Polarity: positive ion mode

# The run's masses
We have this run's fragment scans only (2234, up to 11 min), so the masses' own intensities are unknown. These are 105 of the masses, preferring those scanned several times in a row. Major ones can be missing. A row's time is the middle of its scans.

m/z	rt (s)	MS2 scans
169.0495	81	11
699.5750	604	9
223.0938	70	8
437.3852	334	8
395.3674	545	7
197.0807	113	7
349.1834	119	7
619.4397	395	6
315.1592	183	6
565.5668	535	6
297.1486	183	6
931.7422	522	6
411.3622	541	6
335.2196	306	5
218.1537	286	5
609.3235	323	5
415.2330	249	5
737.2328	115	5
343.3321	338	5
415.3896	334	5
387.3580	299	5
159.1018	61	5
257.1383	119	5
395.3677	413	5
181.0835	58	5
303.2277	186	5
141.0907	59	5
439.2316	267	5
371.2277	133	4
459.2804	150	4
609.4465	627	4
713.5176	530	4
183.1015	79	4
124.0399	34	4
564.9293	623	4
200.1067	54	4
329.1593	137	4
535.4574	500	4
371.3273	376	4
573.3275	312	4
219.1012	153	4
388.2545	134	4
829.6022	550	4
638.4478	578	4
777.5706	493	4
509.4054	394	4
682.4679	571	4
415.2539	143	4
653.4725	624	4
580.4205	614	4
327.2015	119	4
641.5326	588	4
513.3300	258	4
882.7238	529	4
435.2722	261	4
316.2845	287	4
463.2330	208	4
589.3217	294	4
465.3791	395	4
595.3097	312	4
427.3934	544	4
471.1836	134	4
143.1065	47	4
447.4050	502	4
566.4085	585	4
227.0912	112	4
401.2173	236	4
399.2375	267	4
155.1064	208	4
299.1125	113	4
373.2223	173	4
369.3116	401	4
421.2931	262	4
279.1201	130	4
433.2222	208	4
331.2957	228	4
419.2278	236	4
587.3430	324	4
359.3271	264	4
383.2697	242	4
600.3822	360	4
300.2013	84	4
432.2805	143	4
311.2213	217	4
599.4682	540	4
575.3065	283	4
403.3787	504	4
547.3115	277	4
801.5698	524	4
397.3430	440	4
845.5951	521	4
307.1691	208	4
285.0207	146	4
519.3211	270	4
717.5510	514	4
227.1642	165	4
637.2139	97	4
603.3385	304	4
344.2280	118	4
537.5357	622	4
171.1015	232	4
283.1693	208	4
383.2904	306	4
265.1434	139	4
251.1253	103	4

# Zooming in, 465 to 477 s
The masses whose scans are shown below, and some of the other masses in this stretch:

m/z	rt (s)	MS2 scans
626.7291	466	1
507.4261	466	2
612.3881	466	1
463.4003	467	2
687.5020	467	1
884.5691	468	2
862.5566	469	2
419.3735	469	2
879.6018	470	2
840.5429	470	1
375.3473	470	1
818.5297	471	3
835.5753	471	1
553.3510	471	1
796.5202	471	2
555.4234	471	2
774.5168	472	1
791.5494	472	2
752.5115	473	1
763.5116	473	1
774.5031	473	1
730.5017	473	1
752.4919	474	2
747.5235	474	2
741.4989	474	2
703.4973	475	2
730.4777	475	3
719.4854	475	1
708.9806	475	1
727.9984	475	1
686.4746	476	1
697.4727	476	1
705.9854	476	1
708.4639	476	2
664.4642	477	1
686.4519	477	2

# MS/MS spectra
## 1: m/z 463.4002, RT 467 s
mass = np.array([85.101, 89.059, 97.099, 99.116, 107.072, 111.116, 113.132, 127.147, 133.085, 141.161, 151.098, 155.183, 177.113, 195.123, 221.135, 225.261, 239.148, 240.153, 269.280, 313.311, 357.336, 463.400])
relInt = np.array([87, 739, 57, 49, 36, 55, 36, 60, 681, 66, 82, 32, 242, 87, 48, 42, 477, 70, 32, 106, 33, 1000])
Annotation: Tentatively 2-[2-[2-[2-(2-hexadecoxyethoxy)ethoxy]ethoxy]ethoxy]ethanol, CCCCCCCCCCCCCCCCOCCOCCOCCOCCOCCO or a related isomer (C26H54O6, [M+H]+).
Assigned peaks:
85.101: C6H13+
99.116: C7H15+
111.116: C8H15+
113.132: C8H17+
127.147: C9H19+
195.123: C8H19O5+
239.148: C10H23O6+
313.311: C20H41O2+
357.336: C22H45O3+
463.400: C26H55O6+ precursor
Structure candidates for C26H54O6 [M+H]+, most likely first:
0.42 2-[2-[2-[2-(2-hexadecoxyethoxy)ethoxy]ethoxy]ethoxy]ethanol, CCCCCCCCCCCCCCCCOCCOCCOCCOCCOCCO
0.58 not listed

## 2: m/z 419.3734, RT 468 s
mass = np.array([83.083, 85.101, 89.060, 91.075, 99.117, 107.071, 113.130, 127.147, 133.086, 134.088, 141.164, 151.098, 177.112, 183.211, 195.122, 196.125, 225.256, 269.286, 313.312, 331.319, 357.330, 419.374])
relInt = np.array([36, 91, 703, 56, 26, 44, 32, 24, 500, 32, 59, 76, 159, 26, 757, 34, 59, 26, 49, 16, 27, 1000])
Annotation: Likely 2-[2-[2-(2-hexadecoxyethoxy)ethoxy]ethoxy]ethanol, CCCCCCCCCCCCCCCCOCCOCCOCCOCCO or a close isomer (C24H50O5, [M+H]+). Class: Organooxygen compounds.
Assigned peaks:
85.101: C6H13+
91.075: C4H11O2+
141.164: C10H21+
195.122: C8H19O5+
419.374: C24H51O5+ precursor

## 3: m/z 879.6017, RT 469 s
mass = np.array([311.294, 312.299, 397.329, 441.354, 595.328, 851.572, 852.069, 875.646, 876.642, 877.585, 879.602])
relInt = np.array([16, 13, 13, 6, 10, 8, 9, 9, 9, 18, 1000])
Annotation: Best ion formula, uncertain: C44H88NaO15+. This ion alone may not settle the call.

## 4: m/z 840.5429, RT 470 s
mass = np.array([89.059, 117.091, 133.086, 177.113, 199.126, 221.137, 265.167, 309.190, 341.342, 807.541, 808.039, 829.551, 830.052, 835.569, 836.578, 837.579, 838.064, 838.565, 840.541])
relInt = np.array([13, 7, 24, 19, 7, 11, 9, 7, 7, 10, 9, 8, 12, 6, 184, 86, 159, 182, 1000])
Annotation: Low-mass fragments fit 133.086 C6H13O3+, 89.059 C4H9O2+. No confident formula. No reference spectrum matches.

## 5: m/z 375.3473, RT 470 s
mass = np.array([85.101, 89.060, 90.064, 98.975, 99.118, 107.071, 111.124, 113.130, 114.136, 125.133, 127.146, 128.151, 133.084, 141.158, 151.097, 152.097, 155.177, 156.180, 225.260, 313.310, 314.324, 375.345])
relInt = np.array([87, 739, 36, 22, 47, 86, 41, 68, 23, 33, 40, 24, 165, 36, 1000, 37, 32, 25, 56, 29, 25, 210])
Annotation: Low-mass fragments fit 107.071 C4H11O3+, 89.060 C4H9O2+, 85.101 C6H13+. Commonly read as 89.060 (polyethylene glycol unit), though other structures fit. No confident formula. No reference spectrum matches.

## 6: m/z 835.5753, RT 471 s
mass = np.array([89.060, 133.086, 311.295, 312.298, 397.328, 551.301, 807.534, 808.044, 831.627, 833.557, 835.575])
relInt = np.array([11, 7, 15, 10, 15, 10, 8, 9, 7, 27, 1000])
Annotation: Best ion formula, uncertain: C42H84NaO14+. This ion alone may not settle the call.

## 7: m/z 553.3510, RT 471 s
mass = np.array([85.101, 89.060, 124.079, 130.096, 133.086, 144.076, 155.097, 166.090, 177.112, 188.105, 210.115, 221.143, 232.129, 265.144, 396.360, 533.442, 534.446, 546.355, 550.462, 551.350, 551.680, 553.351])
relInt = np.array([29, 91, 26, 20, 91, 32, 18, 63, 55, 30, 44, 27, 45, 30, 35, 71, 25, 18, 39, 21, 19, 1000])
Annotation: Best ion formula, uncertain: C32H50NaO6+. This scan alone may not settle the call.

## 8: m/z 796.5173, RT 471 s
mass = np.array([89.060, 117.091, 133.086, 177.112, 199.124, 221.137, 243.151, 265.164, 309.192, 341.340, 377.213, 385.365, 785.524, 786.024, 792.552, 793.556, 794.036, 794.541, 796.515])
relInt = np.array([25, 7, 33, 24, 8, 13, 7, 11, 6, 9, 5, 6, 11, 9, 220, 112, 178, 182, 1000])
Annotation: Low-mass fragments fit 133.086 C6H13O3+, 89.060 C4H9O2+. Commonly read as 133.086 (polyethylene glycol unit), though other structures fit. No confident formula. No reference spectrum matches.

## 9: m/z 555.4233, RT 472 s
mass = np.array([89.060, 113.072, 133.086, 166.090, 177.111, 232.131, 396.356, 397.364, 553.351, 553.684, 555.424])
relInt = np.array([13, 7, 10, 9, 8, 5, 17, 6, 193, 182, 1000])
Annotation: Low-mass fragments fit 133.086 C6H13O3+, 89.060 C4H9O2+. No confident formula. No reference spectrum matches.

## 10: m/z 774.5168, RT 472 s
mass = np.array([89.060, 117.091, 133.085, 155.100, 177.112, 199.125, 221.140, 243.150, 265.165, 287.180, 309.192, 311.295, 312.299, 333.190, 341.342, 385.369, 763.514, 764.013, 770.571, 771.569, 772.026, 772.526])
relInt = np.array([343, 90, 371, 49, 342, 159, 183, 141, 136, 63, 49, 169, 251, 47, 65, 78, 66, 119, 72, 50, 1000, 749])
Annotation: Low-mass fragments fit 117.091 C6H13O2+, 89.060 C4H9O2+. Commonly read as 89.060 (polyethylene glycol unit), though other structures fit. No confident formula. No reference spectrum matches.

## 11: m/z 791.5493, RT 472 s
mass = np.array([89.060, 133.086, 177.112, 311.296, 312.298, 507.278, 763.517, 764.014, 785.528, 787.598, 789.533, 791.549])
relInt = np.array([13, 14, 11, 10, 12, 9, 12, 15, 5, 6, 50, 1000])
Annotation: Best ion formula, uncertain: C40H80NaO13+.

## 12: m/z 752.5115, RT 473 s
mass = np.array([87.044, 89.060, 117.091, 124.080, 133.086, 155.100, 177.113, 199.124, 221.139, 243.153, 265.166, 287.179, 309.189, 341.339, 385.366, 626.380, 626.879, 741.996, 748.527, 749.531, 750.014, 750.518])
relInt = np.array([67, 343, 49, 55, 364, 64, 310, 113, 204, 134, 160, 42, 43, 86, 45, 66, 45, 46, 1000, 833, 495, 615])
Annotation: Low-mass fragments fit 133.086 C6H13O3+, 89.060 C4H9O2+, 87.044 C4H7O2+. Commonly read as 133.086 (polyethylene glycol unit), 89.060 (polyethylene glycol unit), though other structures fit. No confident formula. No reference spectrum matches.

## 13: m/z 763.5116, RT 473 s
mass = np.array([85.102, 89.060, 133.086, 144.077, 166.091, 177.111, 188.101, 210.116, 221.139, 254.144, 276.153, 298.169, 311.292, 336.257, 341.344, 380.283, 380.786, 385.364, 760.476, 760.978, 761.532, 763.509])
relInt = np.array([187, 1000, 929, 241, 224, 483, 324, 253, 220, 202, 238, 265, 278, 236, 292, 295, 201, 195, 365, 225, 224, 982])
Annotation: Low-mass fragments fit 133.086 C6H13O3+, 89.060 C4H9O2+. Commonly read as 133.086 (polyethylene glycol unit), 89.060 (polyethylene glycol unit), though other structures fit. No confident formula. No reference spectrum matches.

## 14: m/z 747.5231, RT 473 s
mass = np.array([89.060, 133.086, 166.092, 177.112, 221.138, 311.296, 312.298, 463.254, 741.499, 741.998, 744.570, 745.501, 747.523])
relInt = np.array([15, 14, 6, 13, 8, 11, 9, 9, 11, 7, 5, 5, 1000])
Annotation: Best ion formula, uncertain: C38H76NaO12+. This scan alone may not settle the call.

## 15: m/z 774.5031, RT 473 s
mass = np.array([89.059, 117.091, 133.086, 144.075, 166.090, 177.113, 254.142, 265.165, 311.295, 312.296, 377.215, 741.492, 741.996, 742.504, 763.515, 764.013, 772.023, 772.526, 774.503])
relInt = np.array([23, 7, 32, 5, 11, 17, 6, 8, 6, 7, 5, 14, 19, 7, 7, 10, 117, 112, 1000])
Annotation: Low-mass fragments fit 133.086 C6H13O3+, 117.091 C6H13O2+, 89.059 C4H9O2+. Commonly read as 133.086 (polyethylene glycol unit), 89.059 (polyethylene glycol unit), though other structures fit. No confident formula. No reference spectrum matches.

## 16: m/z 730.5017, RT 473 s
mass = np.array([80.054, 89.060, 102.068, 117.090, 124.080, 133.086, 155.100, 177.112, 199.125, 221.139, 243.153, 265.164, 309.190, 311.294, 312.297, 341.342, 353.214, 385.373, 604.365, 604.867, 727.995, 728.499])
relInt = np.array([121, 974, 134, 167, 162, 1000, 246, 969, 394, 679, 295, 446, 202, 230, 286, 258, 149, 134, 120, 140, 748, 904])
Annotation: Low-mass fragments fit 133.086 C6H13O3+. Commonly read as 133.086 (polyethylene glycol unit), though other structures fit. No confident formula. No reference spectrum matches.

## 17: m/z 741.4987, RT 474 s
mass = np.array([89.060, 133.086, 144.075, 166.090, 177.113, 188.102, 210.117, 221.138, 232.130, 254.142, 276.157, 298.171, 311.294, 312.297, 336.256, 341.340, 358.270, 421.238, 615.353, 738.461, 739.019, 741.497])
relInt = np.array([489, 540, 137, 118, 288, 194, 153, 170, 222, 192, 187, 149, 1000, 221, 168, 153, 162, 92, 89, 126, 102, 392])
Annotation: Low-mass fragments fit 133.086 C6H13O3+, 89.060 C4H9O2+. Commonly read as 133.086 (polyethylene glycol unit), 89.060 (polyethylene glycol unit), though other structures fit. No confident formula. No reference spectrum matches.

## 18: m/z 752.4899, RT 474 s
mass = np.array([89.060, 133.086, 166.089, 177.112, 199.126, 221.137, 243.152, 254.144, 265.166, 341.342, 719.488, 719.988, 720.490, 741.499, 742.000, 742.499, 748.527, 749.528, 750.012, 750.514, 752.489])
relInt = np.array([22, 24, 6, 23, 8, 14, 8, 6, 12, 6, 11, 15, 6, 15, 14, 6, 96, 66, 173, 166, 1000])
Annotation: Low-mass fragments fit 133.086 C6H13O3+, 89.060 C4H9O2+. No confident formula. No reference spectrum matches.

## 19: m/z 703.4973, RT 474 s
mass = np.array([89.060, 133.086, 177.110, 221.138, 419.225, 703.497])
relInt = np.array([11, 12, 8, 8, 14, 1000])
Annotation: Likely formula C36H72O11 ([M+Na]+, ion C36H72NaO11+). Class: Fatty Acyls. This scan alone may not settle the call.
Assigned peaks:
89.060: C4H9O2+
133.086: C6H13O3+
221.138: C10H21O5+
419.225: C18H36NaO9+
703.497: C36H72NaO11+ precursor
Structure candidates for C36H72O11 [M+Na]+, most likely first:
0.35 CCCCCCCCCCCCCCCCCC(=O)OCCOCCOCCOCCOCCOCCOCCOCCOCCO
0.65 not listed

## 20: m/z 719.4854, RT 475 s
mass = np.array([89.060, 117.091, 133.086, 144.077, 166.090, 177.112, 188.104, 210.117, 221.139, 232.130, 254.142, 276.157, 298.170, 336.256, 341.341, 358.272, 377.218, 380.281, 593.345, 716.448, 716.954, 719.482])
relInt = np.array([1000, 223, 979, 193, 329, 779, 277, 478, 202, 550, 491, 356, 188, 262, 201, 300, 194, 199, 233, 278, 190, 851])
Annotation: Low-mass fragments fit 133.086 C6H13O3+, 117.091 C6H13O2+, 89.060 C4H9O2+. Commonly read as 133.086 (polyethylene glycol unit), 89.060 (polyethylene glycol unit), though other structures fit. No confident formula. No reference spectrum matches.

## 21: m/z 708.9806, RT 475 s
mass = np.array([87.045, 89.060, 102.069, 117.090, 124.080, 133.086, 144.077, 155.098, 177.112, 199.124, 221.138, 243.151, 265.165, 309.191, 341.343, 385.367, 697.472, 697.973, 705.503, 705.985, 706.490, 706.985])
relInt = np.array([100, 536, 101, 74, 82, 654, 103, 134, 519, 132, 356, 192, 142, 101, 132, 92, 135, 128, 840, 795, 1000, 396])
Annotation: Low-mass fragments fit 144.077 C5H10N3O2+, 133.086 C6H13O3+, 89.060 C4H9O2+, 87.045 C4H7O2+. Commonly read as 133.086 (polyethylene glycol unit), 89.060 (polyethylene glycol unit), though other structures fit. No confident formula. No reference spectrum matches.

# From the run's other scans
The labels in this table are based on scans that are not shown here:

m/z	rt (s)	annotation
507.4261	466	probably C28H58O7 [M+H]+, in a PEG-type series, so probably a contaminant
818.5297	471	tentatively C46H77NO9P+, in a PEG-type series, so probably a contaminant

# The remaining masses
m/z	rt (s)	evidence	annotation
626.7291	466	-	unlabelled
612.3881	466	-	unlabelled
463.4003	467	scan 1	tentatively 2-[2-[2-[2-(2-hexadecoxyethoxy)ethoxy]ethoxy]ethoxy]ethanol or an isomer, C26H54O6 [M+H]+, usually a lab contaminant
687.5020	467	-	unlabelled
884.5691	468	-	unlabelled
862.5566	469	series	likely an ethoxylated polymer, one of a series with steps of C2H4O
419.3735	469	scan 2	likely 2-[2-[2-(2-hexadecoxyethoxy)ethoxy]ethoxy]ethanol or an isomer, C24H50O5 [M+H]+, usually a lab contaminant
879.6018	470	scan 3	tentatively C44H88NaO15+
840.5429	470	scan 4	unlabelled
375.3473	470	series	likely an ethoxylated polymer, one of a series with steps of C2H4O
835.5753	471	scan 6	tentatively C42H84NaO14+
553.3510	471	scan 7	tentatively C32H50NaO6+
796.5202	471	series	likely an ethoxylated polymer, one of a series with steps of C2H4O
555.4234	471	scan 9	unlabelled
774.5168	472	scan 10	unlabelled
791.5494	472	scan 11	tentatively C40H80NaO13+
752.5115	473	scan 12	unlabelled
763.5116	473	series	likely an ethoxylated polymer, one of a series with steps of C2H4O
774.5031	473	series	likely an ethoxylated polymer, one of a series with steps of C2H4O
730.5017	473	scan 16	unlabelled
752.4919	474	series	likely an ethoxylated polymer, one of a series with steps of C2H4O
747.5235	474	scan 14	tentatively C38H76NaO12+
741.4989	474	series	likely an ethoxylated polymer, one of a series with steps of C2H4O
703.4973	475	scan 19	probably C36H72O11 [M+Na]+
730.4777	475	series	likely an ethoxylated polymer, one of a series with steps of C2H4O
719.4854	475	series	likely an ethoxylated polymer, one of a series with steps of C2H4O
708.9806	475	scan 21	unlabelled
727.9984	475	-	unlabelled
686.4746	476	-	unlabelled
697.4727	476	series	likely an ethoxylated polymer, one of a series with steps of C2H4O
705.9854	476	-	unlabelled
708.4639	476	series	likely an ethoxylated polymer, one of a series with steps of C2H4O
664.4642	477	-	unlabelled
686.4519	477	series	likely an ethoxylated polymer, one of a series with steps of C2H4O